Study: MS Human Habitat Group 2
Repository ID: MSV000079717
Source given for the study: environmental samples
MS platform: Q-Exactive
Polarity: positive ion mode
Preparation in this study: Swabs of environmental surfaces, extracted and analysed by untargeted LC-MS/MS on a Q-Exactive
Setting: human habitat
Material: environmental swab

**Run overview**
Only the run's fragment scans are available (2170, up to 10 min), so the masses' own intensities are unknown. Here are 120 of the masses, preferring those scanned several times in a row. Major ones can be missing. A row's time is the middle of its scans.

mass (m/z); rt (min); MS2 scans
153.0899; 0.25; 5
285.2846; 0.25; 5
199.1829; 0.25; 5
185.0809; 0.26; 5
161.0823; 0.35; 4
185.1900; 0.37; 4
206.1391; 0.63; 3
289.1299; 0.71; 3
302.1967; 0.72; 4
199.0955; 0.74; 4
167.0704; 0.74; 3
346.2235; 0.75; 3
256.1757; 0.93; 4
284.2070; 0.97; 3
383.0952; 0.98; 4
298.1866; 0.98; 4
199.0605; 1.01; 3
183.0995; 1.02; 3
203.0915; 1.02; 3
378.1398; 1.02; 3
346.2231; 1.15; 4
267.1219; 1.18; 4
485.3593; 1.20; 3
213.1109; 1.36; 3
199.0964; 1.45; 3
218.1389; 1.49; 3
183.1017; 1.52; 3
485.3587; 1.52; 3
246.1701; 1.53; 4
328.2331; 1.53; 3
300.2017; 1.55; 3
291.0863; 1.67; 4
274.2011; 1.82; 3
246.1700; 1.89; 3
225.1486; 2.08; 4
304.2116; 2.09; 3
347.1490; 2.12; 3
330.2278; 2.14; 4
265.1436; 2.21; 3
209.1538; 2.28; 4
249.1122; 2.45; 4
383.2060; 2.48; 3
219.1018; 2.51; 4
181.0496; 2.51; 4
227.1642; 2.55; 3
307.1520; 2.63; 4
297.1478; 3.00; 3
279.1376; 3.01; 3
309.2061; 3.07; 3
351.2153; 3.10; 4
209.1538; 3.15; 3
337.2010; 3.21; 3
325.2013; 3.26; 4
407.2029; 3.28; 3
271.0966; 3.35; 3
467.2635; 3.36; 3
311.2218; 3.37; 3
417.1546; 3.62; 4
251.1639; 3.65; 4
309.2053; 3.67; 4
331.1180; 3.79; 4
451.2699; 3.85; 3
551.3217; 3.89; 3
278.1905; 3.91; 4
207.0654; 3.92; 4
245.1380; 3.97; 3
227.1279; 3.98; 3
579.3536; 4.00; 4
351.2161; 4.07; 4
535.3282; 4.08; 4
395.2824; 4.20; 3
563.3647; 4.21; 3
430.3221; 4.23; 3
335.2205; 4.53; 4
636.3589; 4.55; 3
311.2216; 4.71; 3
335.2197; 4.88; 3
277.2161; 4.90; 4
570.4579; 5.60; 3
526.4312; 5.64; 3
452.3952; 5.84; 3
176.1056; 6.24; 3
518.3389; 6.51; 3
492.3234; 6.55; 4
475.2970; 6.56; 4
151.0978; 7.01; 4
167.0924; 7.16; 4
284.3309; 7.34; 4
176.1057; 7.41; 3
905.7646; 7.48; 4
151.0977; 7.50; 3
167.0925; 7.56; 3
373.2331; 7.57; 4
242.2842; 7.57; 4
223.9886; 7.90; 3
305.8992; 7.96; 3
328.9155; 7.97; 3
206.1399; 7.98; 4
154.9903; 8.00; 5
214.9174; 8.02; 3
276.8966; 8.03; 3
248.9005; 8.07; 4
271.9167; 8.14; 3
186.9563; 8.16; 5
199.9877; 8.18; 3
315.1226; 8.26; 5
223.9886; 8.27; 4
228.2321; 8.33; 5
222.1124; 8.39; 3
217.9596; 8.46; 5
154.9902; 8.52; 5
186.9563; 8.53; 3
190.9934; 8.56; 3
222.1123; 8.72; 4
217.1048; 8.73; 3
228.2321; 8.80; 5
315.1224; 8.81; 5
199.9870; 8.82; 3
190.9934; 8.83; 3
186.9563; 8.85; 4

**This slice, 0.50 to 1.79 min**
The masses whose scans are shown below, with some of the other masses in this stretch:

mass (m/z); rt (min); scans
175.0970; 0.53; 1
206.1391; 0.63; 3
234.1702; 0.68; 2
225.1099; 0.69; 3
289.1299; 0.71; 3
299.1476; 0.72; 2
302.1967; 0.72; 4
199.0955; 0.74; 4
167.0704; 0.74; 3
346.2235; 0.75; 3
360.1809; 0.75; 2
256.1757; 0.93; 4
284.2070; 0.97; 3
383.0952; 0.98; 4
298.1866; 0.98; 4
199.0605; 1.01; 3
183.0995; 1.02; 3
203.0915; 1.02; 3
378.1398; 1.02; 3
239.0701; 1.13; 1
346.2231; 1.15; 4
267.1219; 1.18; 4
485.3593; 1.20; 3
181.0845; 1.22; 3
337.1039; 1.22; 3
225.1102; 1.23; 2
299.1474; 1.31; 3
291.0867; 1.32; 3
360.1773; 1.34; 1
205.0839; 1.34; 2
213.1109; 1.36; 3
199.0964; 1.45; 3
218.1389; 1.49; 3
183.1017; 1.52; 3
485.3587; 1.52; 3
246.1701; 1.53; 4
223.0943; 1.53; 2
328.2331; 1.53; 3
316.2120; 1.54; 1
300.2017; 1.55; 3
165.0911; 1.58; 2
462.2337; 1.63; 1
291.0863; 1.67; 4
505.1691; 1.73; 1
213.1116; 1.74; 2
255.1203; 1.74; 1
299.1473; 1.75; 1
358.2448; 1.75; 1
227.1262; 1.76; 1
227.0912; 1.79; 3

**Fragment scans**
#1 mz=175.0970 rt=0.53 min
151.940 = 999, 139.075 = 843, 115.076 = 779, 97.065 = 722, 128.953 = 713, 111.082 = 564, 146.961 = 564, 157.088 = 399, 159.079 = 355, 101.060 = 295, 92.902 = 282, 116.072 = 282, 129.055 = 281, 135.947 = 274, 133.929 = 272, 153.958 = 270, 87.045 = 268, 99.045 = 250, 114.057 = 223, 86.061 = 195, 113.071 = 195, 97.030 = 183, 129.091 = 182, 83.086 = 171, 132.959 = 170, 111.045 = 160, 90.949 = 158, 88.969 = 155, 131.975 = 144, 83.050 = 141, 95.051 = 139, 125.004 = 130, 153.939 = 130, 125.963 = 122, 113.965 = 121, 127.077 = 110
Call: Ion formula C8H15O4+; adduct and structure open. This scan alone may not settle the call. Much of the strong signal is not assigned to this ion.

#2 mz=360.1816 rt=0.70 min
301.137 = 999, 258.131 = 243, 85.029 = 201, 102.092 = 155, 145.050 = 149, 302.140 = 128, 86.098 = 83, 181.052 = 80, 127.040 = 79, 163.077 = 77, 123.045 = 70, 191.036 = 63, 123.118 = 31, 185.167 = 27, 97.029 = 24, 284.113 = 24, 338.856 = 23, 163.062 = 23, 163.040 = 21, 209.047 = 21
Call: Fragments with one fitting formula: 102.092 C5H12NO+, 85.029 C4H5O2+. Formula: undetermined. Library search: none.

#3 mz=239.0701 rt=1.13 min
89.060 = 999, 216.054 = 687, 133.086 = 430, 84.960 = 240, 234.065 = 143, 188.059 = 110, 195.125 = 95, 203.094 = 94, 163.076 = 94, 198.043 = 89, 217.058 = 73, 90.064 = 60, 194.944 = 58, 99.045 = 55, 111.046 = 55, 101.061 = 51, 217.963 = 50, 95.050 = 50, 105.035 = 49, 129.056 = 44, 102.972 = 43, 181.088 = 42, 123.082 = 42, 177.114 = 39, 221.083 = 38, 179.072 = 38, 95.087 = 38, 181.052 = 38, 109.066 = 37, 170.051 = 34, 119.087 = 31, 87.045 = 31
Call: Probably not a sample metabolite as such: calcium adduct ion, CaC9H15N2O3+.

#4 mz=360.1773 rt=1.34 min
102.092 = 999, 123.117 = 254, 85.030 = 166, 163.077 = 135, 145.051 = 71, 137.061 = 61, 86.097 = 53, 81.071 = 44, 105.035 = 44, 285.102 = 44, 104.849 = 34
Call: Fragments with one fitting formula: 137.061 C8H9O2+, 123.117 C9H15+, 102.092 C5H12NO+. Formula: undetermined. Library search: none.

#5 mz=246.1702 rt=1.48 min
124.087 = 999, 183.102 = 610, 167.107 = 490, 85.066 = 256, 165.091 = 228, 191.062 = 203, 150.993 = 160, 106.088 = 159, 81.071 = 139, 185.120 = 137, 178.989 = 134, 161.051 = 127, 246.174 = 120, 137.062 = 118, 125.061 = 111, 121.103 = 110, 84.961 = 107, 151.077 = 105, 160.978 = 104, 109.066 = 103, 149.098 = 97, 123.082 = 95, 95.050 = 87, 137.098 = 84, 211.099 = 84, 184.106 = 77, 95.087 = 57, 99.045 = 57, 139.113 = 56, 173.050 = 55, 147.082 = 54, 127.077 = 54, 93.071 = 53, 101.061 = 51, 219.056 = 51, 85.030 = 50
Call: Ion formula probably C12H24NO4+.

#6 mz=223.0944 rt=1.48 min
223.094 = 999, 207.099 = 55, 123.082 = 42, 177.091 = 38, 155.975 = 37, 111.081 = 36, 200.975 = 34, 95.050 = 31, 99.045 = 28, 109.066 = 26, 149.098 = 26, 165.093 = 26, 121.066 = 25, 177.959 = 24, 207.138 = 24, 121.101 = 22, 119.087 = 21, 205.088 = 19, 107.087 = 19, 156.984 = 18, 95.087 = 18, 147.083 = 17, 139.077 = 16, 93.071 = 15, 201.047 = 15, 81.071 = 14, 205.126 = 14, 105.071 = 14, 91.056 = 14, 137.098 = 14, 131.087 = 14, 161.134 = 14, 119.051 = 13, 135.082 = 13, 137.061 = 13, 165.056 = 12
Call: C10H16NaO4+; most likely C10H16O4 as [M+Na]+. No structure assigned.

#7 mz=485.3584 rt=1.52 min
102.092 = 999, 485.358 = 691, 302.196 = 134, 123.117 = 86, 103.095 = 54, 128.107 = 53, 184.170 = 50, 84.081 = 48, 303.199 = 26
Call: Likely CC1(C)CC(OC(=O)CCC(=O)OC2CC(C)(C)N(CCO)C(C)(C)C2)CC(C)(C)N1CCO (C26H48N2O6, [M+H]+). Class: Piperidines.
Candidates for C26H48N2O6 [M+H]+, with the chance of each:
  CC1(C)CC(OC(=O)CCC(=O)OC2CC(C)(C)N(CCO)C(C)(C)C2)CC(C)(C)N1CCO (72%)
  CCON1C(C)(C)CC(OC(=O)CCC(=O)OC2CC(C)(C)N(OCC)C(C)(C)C2)CC1(C)C (4%)
  not listed (24%)
Annotated peaks:
  84.081: C5H10N+ tetrahydropyridinium (piperidine type)
  102.092: C5H12NO+
  123.117: C9H15+
  128.107: C7H14NO+
  184.170: C11H22NO+ (piece *C1CC(C)(C)N(CCO)C(C)(C)C1)
  302.196: C15H28NO5+ (piece *OC(=O)CCC(=O)OC1CC(C)(C)N(CCO)C(C)(C)C1)
  485.358: C26H49N2O6+ (precursor)

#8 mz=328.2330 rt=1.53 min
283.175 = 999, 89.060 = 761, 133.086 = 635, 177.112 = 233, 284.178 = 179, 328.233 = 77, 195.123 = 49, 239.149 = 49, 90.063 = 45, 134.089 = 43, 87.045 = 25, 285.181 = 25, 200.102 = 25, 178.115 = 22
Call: [M+NH4]+ of C14H30O7; best candidate, uncertain: CCOCCOCCOCCOCCOCCOCCO.
Candidates for C14H30O7 [M+NH4]+, with the chance of each:
  CCOCCOCCOCCOCCOCCOCCO (62%)
  not listed (38%)
Annotated peaks:
  89.060: C4H9O2+
  133.086: C6H13O3+
  177.112: C8H17O4+
  195.123: C8H19O5+
  239.149: C10H23O6+ (loss of C4H11NO)
  283.175: C12H27O7+ (loss of C2H7N)
  328.233: C14H34NO7+ (precursor)

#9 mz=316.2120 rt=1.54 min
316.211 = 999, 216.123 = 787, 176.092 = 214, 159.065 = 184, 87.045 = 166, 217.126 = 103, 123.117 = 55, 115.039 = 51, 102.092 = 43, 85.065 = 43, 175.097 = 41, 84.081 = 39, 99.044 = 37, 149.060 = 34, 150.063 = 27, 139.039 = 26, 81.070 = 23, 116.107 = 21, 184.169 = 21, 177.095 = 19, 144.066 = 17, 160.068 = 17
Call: [M+H]+ of C16H29NO5; best candidate, uncertain: COC(=O)CCC(=O)OCCN1C(C)(C)CC(O)CC1(C)C.
Candidates for C16H29NO5 [M+H]+, with the chance of each:
  COC(=O)CCC(=O)OCCN1C(C)(C)CC(O)CC1(C)C (63%)
  C=C(CC(=O)OC)OOCCN1C(C)(C)CC(O)CC1(C)C (6%)
  COC(=O)CCC(=O)OCCN1C(C)(C)CCC(O)C1(C)C (3%)
  not listed (28%)
Annotated peaks:
  84.081: C5H10N+
  85.065: C5H9O+
  87.045: C4H7O2+
  99.044: C5H7O2+
  102.092: C5H12NO+
  115.039: C5H7O3+
  123.117: C9H15+
  149.060: C9H9O2+
  159.065: C7H11O4+
  175.097: C8H15O4+
  176.092: C7H14NO4+
  216.123: C10H18NO4+
  316.211: C16H30NO5+ (precursor)

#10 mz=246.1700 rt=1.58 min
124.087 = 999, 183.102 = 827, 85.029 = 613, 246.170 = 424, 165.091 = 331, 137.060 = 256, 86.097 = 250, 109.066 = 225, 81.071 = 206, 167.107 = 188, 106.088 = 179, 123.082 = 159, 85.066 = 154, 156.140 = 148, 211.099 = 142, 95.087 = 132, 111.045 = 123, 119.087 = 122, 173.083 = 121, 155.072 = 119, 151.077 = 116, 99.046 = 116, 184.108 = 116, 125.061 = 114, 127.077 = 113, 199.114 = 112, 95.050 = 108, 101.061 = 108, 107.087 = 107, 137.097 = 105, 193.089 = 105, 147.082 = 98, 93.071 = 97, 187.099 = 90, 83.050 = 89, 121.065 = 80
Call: Ion formula C12H24NO4+; adduct and structure open. This scan alone may not settle the call.

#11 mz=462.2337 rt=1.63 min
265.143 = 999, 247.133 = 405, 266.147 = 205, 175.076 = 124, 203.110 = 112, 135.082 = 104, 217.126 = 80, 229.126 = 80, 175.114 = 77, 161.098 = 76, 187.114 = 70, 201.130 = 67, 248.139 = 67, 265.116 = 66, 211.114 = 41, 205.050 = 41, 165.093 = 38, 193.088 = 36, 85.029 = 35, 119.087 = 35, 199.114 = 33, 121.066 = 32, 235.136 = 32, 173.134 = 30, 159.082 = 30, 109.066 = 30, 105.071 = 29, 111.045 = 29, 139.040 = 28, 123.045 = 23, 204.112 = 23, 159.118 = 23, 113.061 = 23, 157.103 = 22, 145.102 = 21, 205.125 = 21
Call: Ion formula probably C21H36NO10+. The call may need more than this one scan.
Candidates for C21H32O10 [M+NH4]+, with the chance of each:
  Cc1ccc(C(C)C)c(OC2OC(COC3OCC(O)(CO)C3O)C(O)C(O)C2O)c1 (13%)
  Cc1ccc(C(C)C)cc1OC1OC(COC2OCC(O)(CO)C2O)C(O)C(O)C1O (in silico) (3%)
  not listed (84%)
Annotated peaks:
  175.076: C11H11O2+
  205.050: C11H9O4+
  247.133: C15H19O3+
  265.143: C15H21O4+

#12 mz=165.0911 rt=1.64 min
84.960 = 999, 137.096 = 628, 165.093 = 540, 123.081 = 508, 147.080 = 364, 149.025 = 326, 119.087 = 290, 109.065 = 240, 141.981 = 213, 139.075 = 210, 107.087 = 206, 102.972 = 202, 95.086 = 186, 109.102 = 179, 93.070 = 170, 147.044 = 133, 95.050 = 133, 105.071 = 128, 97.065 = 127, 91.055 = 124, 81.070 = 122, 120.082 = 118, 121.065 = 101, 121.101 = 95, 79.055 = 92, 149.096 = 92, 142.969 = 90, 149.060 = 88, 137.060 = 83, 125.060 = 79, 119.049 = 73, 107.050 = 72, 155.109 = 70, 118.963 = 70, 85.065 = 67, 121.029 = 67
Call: Elutes with scan 6, and together they fit one molecule, C10H16O4, as [M+Na]+ there and [M+H-2H2O]+ here. Going by this scan only: Mass differences fit H2O to 147.080, CO to 137.096. Fragments with one fitting formula: 149.096 C10H13O+, 125.060 C7H9O2+, 121.065 C8H9O+, 109.102 C8H13+, 109.065 C7H9O+, 107.050 C7H7O+, 97.065 C6H9O+, 95.086 C7H11+, 95.050 C6H7O+, 93.070 C7H9+, 91.055 C7H7+, 85.065 C5H9O+, 81.070 C6H9+, 79.055 C6H7+. Formula: undetermined. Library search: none.

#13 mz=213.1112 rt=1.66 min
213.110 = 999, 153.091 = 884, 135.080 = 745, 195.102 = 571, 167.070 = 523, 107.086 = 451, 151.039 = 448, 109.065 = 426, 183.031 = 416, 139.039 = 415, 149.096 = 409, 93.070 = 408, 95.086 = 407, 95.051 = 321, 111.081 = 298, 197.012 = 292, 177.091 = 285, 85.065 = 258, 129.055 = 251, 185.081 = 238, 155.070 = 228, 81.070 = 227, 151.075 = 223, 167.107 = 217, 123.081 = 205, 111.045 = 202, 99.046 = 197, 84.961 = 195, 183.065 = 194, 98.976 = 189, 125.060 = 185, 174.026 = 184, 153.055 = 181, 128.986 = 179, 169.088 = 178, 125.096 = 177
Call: Mass differences fit H2O to 195.102, C2H6O to 167.070, C2H4O2 to 153.091, CH2O2 + H2O to 149.096. Fragments with one fitting formula: 155.070 C8H11O3+, 153.055 C8H9O3+, 129.055 C6H9O3+, 125.060 C7H9O2+, 111.081 C7H11O+, 111.045 C6H7O2+, 109.065 C7H9O+, 107.086 C8H11+, 95.086 C7H11+, 93.070 C7H9+, 85.065 C5H9O+, 81.070 C6H9+. Formula: undetermined. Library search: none.

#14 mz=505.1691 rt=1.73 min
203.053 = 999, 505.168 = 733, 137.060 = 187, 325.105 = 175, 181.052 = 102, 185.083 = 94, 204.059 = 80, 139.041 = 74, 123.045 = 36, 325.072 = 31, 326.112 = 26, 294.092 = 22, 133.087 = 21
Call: [M+Na]+ of C23H30O11; a weak lead is Hovetrichoside A, COc1cc(C(CO)C(OC2OC(CO)C(O)C(O)C2O)c2ccc(O)c(OC)c2)ccc1O or something close to it. Class: Stilbenes.
Annotated peaks:
  137.060: C8H9O2+
  203.053: C6H12NaO6+
  325.105: C17H18NaO5+
  505.168: C23H30NaO11+ (precursor)

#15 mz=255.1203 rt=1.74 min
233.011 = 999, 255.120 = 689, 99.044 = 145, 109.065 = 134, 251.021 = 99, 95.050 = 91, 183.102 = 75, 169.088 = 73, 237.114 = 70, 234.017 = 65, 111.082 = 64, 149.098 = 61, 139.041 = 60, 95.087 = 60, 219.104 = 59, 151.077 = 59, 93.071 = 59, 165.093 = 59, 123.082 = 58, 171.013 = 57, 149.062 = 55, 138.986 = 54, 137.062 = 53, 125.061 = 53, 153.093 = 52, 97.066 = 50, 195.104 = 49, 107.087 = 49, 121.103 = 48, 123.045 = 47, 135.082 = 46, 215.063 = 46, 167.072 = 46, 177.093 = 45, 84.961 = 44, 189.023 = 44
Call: Ion formula probably C11H20NaO5+. The call may need more than this one scan. Much of the strong signal is not assigned to this ion.

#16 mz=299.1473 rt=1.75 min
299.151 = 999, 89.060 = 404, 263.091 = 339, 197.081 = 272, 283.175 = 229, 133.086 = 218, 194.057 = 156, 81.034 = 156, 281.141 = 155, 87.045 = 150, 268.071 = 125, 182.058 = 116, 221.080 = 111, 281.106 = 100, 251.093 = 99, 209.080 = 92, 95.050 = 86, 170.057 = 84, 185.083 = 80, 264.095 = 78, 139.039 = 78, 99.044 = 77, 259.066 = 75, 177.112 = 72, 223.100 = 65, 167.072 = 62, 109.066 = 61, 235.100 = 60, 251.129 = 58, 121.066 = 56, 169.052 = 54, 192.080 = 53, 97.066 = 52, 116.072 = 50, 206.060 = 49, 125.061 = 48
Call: Ion formula probably C15H23O6+. The call may need more than this one scan.
Annotated peaks:
  81.034: C5H5O+
  87.045: C4H7O2+
  89.060: C4H9O2+
  95.050: C6H7O+
  99.044: C5H7O2+
  133.086: C6H13O3+
  139.039: C7H7O3+
  170.057: C8H10O4+•
  177.112: C8H17O4+
  182.058: C9H10O4+•
  194.057: C10H10O4+•
  197.081: C10H13O4+
  209.080: C11H13O4+ (loss of C4H10O2)
  221.080: C12H13O4+
  251.093: C13H15O5+
  251.129: C14H19O4+ (loss of CH4O2)
  299.151: C15H23O6+ (precursor)

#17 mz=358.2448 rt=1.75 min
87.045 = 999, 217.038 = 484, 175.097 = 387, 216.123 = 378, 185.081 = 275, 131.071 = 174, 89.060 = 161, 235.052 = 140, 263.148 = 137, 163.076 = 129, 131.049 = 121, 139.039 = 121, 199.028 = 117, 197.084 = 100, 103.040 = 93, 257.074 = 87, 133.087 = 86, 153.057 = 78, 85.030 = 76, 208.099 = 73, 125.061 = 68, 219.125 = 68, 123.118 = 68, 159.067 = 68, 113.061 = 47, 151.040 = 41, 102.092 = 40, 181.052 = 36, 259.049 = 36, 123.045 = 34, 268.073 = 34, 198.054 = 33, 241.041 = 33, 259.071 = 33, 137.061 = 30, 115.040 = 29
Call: Fragments with one fitting formula: 131.071 C6H11O3+, 89.060 C4H9O2+, 87.045 C4H7O2+. Commonly read as 89.060 (polyethylene glycol unit), though other structures fit. Formula: undetermined. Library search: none.

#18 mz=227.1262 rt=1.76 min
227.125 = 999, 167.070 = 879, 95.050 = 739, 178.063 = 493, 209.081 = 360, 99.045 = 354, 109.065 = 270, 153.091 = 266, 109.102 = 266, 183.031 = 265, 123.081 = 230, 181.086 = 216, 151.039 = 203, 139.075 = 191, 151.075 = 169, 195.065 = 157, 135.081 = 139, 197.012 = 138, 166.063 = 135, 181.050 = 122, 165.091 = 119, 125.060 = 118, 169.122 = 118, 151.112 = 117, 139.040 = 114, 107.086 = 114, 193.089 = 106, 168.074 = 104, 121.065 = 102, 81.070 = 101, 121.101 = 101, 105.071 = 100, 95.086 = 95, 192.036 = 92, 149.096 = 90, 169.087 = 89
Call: Mass differences fit C2H6O to 181.086. Fragments with one fitting formula: 125.060 C7H9O2+, 109.102 C8H13+, 109.065 C7H9O+, 107.086 C8H11+. Formula: undetermined. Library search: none.

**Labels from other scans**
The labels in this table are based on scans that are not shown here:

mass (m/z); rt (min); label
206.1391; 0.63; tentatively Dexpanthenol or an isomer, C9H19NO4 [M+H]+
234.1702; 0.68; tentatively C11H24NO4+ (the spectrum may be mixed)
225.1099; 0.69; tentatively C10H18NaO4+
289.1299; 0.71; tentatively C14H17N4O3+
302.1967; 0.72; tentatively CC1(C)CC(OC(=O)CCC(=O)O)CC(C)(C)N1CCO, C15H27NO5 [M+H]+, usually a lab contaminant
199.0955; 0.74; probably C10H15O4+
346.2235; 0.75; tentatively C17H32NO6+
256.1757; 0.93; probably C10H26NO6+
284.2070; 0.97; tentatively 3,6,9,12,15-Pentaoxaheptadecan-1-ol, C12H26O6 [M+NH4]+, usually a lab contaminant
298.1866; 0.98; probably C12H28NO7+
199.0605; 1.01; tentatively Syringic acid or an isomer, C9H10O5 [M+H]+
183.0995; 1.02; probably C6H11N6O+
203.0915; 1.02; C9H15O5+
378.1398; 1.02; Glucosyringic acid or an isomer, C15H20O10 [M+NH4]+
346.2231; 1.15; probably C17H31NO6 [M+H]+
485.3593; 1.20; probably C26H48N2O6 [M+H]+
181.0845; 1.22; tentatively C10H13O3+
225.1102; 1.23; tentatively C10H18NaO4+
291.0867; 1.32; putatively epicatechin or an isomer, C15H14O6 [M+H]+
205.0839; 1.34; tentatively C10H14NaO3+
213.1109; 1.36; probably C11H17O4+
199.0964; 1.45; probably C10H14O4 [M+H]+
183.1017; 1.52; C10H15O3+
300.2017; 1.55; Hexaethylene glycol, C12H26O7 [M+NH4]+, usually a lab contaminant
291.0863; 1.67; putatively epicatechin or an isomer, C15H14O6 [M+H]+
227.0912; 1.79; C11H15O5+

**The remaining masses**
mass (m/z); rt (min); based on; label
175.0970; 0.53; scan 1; probably C8H15O4+ (the spectrum may be mixed)
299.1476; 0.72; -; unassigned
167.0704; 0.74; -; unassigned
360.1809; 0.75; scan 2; unassigned
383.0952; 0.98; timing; probably [M+Na]+ of the molecule that gives 378.1398 (Glucosyringic acid or an isomer)
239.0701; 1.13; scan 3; probably a calcium adduct ion
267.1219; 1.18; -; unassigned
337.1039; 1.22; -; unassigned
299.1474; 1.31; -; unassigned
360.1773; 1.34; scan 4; unassigned
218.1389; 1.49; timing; probably [M+NH4]+ of the molecule that gives 223.0943 (C10H16O4)
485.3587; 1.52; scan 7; likely CC1(C)CC(OC(=O)CCC(=O)OC2CC(C)(C)N(CCO)C(C)(C)C2)CC(C)(C)N1CCO, C26H48N2O6 [M+H]+, usually a lab contaminant
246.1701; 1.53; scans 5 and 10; tentatively C12H24NO4+
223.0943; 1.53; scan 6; probably C10H16O4 [M+Na]+
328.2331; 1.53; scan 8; tentatively CCOCCOCCOCCOCCOCCOCCO, C14H30O7 [M+NH4]+, usually a lab contaminant
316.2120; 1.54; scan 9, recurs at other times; tentatively COC(=O)CCC(=O)OCCN1C(C)(C)CC(O)CC1(C)C, C16H29NO5 [M+H]+, usually a lab contaminant (perhaps background, or a peak's tail)
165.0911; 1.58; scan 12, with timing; probably [M+H-2H2O]+ of the molecule that gives 223.0943 (C10H16O4)
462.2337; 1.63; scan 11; tentatively C21H36NO10+
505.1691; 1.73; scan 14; tentatively Hovetrichoside A or an isomer, C23H30O11 [M+Na]+
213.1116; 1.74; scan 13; unassigned
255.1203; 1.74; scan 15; tentatively C11H20NaO5+ (the spectrum may be mixed)
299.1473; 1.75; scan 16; tentatively C15H23O6+
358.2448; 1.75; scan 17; unassigned
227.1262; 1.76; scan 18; unassigned

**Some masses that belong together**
- At 1.02 min, 2 masses probably come from one molecule, Glucosyringic acid or an isomer (C15H20O10): 378.1398 [M+NH4]+ and 383.0952 [M+Na]+.
- At 1.53 min, 3 masses probably come from one molecule, C10H16O4: 223.0943 [M+Na]+, 218.1389 [M+NH4]+ and 165.0911 [M+H-2H2O]+.